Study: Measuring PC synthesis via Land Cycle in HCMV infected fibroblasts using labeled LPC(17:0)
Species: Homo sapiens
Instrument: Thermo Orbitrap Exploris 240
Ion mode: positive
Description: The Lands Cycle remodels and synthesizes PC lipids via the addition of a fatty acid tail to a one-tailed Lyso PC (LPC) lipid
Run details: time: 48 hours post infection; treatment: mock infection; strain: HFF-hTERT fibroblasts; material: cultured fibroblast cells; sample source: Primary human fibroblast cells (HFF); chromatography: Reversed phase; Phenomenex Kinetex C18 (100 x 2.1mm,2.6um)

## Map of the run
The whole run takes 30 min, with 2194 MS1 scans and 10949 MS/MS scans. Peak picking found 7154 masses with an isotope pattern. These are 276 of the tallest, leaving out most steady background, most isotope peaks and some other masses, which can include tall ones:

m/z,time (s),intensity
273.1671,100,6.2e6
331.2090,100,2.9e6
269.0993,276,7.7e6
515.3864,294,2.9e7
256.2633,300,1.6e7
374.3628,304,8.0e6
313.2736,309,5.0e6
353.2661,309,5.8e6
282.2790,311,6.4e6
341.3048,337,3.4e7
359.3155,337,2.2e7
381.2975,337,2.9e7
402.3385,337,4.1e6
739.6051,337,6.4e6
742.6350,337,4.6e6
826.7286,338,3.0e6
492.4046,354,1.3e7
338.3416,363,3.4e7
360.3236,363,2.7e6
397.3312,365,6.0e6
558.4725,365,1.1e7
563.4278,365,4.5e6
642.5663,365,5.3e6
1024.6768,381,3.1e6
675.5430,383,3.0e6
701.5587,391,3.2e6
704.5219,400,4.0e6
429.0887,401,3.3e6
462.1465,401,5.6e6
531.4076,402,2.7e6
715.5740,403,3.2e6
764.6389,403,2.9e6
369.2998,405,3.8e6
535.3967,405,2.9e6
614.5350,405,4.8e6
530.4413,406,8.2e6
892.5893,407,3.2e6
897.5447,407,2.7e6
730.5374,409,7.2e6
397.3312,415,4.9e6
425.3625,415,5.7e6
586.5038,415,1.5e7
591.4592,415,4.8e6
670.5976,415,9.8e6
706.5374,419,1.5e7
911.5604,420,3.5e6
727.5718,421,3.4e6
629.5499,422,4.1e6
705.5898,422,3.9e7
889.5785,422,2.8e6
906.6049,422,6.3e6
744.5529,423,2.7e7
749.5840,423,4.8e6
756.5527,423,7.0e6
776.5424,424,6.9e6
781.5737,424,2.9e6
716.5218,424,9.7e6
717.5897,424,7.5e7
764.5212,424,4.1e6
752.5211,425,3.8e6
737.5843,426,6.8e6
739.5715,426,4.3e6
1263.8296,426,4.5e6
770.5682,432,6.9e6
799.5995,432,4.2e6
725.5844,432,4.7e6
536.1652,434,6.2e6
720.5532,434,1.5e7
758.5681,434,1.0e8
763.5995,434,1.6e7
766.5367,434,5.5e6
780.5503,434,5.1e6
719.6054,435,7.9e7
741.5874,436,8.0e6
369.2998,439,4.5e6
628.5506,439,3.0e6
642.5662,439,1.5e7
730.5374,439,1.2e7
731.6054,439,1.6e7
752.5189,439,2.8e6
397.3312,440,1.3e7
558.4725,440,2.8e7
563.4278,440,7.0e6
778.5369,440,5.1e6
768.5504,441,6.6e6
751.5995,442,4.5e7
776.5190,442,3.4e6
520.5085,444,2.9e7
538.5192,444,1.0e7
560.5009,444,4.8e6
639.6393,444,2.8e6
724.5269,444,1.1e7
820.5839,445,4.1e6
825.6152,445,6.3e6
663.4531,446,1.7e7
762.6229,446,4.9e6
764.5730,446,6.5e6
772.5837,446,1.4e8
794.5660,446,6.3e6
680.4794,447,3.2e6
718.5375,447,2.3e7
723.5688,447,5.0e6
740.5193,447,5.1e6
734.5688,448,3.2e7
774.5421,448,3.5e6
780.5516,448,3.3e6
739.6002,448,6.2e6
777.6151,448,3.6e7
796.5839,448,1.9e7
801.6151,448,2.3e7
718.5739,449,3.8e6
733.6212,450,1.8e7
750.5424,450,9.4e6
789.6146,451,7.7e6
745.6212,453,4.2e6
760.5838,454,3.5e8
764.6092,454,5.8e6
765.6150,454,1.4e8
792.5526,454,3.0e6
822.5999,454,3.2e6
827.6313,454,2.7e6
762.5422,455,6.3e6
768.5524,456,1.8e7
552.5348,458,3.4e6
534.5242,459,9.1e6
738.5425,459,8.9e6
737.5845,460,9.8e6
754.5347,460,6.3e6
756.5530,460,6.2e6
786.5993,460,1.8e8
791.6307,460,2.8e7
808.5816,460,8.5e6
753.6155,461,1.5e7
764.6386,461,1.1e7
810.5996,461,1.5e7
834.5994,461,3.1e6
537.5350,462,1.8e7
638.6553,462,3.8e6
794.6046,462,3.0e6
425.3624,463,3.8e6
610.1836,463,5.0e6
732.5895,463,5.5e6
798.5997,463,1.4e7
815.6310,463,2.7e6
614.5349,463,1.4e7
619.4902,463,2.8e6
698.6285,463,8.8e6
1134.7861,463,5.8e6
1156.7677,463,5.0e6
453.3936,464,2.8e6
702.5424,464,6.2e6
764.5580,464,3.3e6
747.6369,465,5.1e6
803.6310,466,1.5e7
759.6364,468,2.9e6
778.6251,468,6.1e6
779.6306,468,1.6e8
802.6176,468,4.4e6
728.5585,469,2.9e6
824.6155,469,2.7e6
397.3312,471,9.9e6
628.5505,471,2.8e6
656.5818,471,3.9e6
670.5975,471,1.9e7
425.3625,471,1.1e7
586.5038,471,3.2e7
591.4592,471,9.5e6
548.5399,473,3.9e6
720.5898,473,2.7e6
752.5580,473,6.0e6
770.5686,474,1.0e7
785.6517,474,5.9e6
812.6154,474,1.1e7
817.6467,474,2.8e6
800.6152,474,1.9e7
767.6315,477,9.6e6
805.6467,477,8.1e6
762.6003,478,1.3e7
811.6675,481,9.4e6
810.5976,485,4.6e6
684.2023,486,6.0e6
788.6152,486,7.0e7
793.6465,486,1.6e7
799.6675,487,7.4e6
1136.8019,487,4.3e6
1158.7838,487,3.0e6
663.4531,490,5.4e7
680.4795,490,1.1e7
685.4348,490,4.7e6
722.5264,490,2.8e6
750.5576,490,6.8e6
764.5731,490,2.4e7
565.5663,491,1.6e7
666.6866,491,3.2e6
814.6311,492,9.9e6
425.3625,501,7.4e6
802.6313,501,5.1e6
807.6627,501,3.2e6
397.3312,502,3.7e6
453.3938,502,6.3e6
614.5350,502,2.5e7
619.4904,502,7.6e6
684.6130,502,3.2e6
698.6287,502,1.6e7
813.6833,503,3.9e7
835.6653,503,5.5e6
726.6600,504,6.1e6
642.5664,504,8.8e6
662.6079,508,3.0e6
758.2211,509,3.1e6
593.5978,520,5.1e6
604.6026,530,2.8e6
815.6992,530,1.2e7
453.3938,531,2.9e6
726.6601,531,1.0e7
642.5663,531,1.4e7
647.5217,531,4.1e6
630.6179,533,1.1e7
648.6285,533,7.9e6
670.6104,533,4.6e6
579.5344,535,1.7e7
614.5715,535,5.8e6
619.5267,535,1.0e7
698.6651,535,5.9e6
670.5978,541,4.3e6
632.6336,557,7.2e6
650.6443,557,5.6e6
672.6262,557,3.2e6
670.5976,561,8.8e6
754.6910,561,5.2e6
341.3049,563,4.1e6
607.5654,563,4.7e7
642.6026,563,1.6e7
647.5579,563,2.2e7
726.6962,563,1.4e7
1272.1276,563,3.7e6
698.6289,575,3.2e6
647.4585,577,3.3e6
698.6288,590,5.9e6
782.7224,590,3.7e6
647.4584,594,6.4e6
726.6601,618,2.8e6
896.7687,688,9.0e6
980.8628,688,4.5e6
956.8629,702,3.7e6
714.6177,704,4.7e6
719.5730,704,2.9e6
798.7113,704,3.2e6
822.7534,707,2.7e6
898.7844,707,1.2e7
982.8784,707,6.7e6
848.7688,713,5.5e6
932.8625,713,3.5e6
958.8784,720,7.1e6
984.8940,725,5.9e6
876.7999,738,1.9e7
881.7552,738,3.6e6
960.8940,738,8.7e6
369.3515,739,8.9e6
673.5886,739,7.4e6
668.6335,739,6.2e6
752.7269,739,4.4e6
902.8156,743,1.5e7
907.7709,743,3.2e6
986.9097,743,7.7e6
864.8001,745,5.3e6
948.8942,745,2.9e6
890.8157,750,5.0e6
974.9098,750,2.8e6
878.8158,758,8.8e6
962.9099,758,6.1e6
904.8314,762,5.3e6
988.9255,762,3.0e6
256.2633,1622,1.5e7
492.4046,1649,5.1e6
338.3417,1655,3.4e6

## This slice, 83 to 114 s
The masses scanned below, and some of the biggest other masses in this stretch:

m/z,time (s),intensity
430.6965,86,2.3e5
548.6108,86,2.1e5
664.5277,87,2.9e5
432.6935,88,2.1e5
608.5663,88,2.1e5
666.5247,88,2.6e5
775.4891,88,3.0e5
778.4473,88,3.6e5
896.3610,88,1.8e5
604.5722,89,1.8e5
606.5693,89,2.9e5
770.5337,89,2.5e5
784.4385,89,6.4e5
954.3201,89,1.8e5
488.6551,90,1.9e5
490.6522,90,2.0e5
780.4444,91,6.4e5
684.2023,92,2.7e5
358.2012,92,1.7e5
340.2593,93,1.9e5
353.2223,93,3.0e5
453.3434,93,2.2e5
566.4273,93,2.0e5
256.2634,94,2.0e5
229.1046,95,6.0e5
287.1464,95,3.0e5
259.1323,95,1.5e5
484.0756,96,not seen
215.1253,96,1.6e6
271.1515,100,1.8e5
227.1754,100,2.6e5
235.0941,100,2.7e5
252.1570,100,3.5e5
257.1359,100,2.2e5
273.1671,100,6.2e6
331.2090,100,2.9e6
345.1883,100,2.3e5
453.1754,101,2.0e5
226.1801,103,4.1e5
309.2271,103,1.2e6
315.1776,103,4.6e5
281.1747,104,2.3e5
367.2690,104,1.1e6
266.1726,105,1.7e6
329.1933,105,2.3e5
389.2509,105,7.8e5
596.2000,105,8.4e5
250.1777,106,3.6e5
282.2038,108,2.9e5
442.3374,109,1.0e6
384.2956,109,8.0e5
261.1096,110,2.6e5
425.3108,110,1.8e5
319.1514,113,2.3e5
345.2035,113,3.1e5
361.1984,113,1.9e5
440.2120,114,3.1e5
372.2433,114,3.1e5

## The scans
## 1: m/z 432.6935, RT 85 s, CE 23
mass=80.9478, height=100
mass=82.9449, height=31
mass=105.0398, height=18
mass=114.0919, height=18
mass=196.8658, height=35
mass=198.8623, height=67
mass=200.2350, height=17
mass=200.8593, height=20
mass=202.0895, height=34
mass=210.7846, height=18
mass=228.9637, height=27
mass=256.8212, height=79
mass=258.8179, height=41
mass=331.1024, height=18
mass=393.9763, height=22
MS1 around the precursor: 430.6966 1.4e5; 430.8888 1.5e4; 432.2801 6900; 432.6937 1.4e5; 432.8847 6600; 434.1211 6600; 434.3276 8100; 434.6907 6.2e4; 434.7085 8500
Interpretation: Reads as inorganic or metal-containing ion.

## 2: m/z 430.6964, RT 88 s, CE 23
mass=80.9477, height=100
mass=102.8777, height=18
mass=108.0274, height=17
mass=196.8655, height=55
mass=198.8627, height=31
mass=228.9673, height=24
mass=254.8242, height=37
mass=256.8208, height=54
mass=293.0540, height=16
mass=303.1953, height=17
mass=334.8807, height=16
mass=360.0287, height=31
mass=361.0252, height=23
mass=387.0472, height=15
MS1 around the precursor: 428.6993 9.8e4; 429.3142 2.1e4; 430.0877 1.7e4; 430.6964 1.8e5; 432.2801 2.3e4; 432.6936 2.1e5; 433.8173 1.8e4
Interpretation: Reads as inorganic or metal-containing ion.

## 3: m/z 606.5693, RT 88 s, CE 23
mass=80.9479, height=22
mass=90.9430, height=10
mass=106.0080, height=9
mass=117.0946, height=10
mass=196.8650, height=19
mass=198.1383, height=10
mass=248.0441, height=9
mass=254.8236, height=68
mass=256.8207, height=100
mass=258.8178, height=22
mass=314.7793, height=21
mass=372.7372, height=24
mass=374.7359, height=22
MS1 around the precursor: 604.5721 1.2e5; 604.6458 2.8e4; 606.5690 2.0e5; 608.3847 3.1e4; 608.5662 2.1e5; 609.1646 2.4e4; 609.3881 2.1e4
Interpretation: Reads as inorganic or metal-containing ion.

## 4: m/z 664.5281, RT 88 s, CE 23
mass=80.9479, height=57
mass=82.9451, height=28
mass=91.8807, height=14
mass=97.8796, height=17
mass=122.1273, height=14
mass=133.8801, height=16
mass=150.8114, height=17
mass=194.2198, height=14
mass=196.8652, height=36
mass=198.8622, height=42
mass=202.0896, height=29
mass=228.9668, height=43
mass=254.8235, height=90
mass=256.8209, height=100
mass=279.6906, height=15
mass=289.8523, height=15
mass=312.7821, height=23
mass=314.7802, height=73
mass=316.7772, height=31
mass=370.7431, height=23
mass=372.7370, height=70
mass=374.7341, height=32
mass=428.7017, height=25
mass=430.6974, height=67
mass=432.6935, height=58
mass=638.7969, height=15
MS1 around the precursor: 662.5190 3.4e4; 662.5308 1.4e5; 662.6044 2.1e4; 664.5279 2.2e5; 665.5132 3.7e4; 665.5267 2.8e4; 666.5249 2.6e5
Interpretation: Reads as inorganic or metal-containing ion.

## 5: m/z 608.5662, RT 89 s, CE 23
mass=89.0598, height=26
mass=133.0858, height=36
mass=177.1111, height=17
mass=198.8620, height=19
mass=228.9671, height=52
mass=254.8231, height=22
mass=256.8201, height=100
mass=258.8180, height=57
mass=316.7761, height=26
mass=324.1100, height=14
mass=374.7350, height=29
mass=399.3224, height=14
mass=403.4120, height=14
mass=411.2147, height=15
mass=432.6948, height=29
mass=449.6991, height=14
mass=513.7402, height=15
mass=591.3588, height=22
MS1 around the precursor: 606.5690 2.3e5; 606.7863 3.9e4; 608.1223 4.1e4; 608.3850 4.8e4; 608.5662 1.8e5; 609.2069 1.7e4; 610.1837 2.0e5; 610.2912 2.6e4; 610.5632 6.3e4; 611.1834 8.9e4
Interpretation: Reads as inorganic or metal-containing ion.

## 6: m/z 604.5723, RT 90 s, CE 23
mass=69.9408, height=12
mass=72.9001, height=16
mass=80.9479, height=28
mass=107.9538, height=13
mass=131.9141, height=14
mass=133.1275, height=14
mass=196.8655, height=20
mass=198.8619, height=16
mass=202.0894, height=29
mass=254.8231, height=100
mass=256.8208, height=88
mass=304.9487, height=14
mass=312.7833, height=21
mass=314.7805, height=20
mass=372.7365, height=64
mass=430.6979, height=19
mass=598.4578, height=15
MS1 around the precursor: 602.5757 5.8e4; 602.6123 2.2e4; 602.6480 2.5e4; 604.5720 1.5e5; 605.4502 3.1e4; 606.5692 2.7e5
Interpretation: Reads as inorganic or metal-containing ion.

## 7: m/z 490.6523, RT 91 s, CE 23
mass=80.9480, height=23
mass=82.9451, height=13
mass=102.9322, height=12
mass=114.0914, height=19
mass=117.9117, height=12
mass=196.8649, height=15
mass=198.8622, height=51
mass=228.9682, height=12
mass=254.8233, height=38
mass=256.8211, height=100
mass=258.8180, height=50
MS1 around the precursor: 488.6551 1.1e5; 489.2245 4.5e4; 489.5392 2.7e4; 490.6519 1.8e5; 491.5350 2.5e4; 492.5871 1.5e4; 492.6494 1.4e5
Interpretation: Reads as inorganic or metal-containing ion.

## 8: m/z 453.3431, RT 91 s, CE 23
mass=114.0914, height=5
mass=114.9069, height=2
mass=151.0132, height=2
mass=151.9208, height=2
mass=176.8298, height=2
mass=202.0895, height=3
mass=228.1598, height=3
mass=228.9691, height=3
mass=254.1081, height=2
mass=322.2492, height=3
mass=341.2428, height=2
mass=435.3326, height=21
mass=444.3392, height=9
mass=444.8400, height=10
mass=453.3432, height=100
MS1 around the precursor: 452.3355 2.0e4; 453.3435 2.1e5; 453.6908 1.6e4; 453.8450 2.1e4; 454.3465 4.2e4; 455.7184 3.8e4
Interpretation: Best ion formula, uncertain: C24H45N4O4+.
Ranked candidates for C24H44N4O4 [M+H]+: O=C1CCCCCNC(=O)CCCCCNC(=O)CCCCCNC(=O)CCCCCN1: 0.46 | other: 0.54
Fragment ions: 453.3432 = precursor | 435.3326 = C24H43N4O3+ loss of H2O | 341.2428 = C18H33N2O4+ | 322.2492 = C18H32N3O2+ | 228.1598 = C12H22NO3+ | 114.0914 = C6H12NO+

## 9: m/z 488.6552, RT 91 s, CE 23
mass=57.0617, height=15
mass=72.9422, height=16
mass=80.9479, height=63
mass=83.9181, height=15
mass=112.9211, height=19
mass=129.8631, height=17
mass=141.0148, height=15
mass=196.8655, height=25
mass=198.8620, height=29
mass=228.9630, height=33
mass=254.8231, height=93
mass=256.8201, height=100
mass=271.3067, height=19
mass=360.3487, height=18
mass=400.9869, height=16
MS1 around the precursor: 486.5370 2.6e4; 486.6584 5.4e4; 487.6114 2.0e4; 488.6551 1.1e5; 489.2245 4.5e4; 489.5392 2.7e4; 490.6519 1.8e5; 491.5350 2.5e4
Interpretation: Reads as inorganic or metal-containing ion.

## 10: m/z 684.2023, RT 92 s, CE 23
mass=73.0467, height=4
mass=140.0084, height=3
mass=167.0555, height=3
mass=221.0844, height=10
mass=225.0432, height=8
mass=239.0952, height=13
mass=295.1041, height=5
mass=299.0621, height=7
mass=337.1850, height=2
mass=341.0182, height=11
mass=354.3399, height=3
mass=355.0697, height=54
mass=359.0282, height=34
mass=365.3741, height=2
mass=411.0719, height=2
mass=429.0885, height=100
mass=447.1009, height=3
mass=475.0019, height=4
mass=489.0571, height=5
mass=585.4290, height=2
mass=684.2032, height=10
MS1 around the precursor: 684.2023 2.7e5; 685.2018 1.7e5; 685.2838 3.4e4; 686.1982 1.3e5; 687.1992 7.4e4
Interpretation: Reads as siloxane background ion.

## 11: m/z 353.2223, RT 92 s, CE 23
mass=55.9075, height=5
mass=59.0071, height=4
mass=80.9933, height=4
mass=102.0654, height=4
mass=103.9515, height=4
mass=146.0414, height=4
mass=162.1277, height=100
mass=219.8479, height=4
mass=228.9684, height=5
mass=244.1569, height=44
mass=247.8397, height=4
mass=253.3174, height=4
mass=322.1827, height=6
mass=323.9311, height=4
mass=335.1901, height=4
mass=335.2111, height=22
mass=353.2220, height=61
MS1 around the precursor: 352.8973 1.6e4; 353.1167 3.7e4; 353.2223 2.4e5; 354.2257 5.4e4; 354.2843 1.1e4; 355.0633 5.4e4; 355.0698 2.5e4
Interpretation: Ion formula C22H29N2O2+; adduct and structure open. This scan alone may not settle the call.
Fragment ions: 353.2220 = precursor | 335.2111 = C22H27N2O+ loss of H2O | 244.1569 = C15H20N2O+• | 162.1277 = C11H16N+

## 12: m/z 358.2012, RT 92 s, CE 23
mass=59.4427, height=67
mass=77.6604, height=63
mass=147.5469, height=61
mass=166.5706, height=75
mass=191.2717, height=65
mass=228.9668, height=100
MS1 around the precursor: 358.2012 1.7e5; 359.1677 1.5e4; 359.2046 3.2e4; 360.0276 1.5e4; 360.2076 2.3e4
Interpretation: Best ion formula, uncertain: C21H28NO4+. This scan alone may not settle the call. Some main peaks are unassigned, so the spectrum may be mixed.

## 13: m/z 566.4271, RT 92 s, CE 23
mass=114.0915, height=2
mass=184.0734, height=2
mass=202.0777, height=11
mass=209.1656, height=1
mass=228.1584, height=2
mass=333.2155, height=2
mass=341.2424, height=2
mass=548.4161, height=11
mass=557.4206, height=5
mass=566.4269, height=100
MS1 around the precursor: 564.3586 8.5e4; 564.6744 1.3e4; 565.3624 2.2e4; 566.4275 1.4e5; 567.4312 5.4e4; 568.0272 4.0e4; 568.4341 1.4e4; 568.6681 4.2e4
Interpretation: Likely formula C30H55N5O5 ([M+H]+, ion C30H56N5O5+). This scan alone may not settle the call.
Ranked candidates for C30H55N5O5 [M+H]+: O=C1CCCCCNC(=O)CCCCCNC(=O)CCCCCNC(=O)CCCCCNC(=O)CCCCCN1: 0.11 | Cyclo-(L-Ile-Leu-Leu-Leu-Leu), CCC(C)C1NC(=O)C(CC(C)C)NC(=O)C(CC(C)C)NC(=O)C(CC(C)C)NC(=O)C(CC(C)C)NC1=O: 0.11 | CC(C)CC1NC(=O)C(CC(C)C)NC(=O)C(CC(C)C)NC(=O)C(CC(C)C)NC(=O)C(CC(C)C)NC1=O: 0.09 | Viscumamide, CCC(C)C1NC(=O)C(CC(C)C)NC(=O)C(C(C)CC)NC(=O)C(CC(C)C)NC(=O)C(CC(C)C)NC1=O: 0.07 | other: 0.62
Fragment ions: 566.4269 = precursor | 548.4161 = C30H54N5O4+ loss of H2O | 333.2155 = C17H27N5O2+• | 209.1656 = C12H21N2O+ | 202.0777 = C16H10+• | 114.0915 = C6H12NO+

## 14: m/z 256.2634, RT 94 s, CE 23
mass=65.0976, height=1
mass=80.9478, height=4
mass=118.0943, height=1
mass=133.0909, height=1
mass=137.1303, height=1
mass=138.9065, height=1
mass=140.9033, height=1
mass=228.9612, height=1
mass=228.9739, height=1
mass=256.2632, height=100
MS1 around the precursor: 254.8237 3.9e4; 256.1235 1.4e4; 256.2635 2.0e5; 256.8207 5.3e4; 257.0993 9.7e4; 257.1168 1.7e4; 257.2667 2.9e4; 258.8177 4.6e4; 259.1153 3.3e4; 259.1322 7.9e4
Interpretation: Ion formula C16H34NO+; adduct and structure open. May be an in-source fragment.

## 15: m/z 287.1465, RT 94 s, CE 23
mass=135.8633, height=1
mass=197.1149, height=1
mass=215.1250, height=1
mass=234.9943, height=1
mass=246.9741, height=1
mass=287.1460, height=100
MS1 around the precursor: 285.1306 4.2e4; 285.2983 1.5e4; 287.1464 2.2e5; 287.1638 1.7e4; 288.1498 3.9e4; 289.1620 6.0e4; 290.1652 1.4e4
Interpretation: Best ion formula, uncertain: C12H24NaO6+.

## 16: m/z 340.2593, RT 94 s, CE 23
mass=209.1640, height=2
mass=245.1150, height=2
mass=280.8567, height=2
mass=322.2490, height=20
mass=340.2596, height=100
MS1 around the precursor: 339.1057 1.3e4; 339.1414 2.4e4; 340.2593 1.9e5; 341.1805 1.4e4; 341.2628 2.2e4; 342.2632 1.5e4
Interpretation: Ion formula C18H34N3O3+; adduct and structure open.
Fragment ions: 340.2596 = precursor | 322.2490 = C18H32N3O2+ loss of H2O | 209.1640 = C12H21N2O+

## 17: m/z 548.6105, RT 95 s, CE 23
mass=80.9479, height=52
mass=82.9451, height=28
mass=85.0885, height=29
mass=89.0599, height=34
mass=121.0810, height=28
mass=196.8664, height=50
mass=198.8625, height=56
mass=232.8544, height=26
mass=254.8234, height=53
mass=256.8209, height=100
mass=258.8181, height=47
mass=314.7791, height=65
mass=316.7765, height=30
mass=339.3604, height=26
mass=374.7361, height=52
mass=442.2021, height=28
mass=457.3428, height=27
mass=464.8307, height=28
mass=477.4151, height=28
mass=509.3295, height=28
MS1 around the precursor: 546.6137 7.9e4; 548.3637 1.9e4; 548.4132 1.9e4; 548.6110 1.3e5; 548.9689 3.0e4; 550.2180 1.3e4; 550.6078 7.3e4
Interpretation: Reads as inorganic or metal-containing ion.

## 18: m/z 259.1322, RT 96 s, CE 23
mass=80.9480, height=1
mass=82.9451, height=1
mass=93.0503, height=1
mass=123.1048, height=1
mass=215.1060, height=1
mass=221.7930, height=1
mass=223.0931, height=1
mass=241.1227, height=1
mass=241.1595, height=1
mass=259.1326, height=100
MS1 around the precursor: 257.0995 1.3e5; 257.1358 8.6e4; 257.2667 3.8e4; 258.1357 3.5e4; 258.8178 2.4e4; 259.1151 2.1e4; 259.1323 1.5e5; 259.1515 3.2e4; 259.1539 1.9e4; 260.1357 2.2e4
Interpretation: Best ion formula, uncertain: C16H19O3+. This scan alone may not settle the call.

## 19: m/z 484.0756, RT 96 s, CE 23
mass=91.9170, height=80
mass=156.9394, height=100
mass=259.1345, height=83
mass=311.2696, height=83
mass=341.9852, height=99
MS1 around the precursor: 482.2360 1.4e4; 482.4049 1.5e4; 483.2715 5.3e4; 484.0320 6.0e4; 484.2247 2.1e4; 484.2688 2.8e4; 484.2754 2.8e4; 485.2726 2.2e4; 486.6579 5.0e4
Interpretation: Reads as inorganic or metal-containing ion.

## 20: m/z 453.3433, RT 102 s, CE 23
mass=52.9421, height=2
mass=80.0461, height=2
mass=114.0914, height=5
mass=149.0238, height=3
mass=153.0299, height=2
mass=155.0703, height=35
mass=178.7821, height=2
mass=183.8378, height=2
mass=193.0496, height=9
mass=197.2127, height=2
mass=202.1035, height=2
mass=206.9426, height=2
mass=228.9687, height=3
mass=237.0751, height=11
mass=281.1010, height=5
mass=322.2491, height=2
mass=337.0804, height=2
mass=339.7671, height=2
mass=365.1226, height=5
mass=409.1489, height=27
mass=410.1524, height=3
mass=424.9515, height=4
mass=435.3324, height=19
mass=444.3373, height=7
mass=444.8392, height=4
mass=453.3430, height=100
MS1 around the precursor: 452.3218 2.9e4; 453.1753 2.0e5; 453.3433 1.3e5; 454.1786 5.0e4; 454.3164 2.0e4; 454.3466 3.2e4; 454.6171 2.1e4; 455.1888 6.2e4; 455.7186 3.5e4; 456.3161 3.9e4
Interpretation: Mass differences fit H2O to 435.3324. Formula: undetermined. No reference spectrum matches. The spectrum may be mixed.

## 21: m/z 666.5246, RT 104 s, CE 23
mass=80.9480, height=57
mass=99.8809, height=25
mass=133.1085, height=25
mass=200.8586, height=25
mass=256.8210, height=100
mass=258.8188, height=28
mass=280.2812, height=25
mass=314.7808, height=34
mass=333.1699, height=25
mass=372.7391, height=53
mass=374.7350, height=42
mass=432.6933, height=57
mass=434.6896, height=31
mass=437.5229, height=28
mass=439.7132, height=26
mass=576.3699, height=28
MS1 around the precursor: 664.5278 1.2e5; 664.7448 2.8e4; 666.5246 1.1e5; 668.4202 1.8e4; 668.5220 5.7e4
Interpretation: Reads as inorganic or metal-containing ion.

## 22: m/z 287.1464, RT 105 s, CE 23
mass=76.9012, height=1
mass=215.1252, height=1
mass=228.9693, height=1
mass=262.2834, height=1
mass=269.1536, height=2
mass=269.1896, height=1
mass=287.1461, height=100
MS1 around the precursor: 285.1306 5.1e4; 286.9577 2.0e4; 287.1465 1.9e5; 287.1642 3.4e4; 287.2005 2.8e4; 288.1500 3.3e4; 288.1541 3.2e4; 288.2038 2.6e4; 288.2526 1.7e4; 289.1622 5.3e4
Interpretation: Best ion formula, uncertain: C12H24NaO6+. This scan alone may not settle the call.

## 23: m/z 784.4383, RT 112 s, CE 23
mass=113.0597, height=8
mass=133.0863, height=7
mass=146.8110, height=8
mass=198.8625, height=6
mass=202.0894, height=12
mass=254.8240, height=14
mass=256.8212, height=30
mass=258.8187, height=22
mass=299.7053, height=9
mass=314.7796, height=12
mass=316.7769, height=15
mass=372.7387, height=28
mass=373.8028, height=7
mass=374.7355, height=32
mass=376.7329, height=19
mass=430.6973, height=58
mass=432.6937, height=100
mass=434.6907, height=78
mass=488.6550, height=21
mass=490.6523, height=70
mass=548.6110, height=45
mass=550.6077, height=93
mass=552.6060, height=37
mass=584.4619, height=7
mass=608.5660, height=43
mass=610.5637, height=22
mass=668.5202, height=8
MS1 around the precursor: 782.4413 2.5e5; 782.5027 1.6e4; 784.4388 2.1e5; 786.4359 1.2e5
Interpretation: Formula: undetermined. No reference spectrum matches.

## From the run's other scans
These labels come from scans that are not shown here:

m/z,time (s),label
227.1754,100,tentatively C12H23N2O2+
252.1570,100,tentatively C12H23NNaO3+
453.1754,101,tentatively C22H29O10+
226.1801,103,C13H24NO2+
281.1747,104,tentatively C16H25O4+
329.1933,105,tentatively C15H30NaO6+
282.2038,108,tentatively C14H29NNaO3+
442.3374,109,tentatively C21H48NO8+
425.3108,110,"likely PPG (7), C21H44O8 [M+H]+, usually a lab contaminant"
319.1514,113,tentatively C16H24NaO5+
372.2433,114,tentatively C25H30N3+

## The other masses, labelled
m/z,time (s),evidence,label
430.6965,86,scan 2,probably an inorganic or metal-containing ion
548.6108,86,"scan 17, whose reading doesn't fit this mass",unlabelled
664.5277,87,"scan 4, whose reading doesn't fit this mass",unlabelled
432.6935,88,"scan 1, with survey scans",probably an isotope peak of 430.6965
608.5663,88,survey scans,probably an isotope peak of 606.5693
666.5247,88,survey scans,probably an isotope peak of 664.5277
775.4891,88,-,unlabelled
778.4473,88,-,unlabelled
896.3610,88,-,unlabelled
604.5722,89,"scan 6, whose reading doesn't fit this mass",unlabelled
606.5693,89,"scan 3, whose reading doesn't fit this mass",unlabelled
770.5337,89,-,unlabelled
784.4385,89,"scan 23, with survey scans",probably an isotope peak of 782.4414
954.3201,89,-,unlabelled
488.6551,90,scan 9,probably an inorganic or metal-containing ion
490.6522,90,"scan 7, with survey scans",probably an isotope peak of 488.6551
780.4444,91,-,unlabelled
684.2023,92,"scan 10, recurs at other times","probably a siloxane background ion (perhaps background, or a peak's tail)"
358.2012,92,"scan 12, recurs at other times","tentatively C21H28NO4+ (the spectrum may be mixed) (perhaps background, or a peak's tail)"
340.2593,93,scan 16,C18H34N3O3+
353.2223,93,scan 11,probably C22H29N2O2+
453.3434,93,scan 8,tentatively C24H45N4O4+
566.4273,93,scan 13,probably C30H55N5O5 [M+H]+
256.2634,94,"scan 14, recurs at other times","probably C16H34NO+ (perhaps background, or a peak's tail)"
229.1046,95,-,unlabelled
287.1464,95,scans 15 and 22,tentatively C12H24NaO6+
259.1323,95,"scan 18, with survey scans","probably an isotope peak of 257.1359, and not the ion that its scan alone suggests"
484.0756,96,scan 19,"probably an inorganic or metal-containing ion (not in the survey scan, so doubtful)"
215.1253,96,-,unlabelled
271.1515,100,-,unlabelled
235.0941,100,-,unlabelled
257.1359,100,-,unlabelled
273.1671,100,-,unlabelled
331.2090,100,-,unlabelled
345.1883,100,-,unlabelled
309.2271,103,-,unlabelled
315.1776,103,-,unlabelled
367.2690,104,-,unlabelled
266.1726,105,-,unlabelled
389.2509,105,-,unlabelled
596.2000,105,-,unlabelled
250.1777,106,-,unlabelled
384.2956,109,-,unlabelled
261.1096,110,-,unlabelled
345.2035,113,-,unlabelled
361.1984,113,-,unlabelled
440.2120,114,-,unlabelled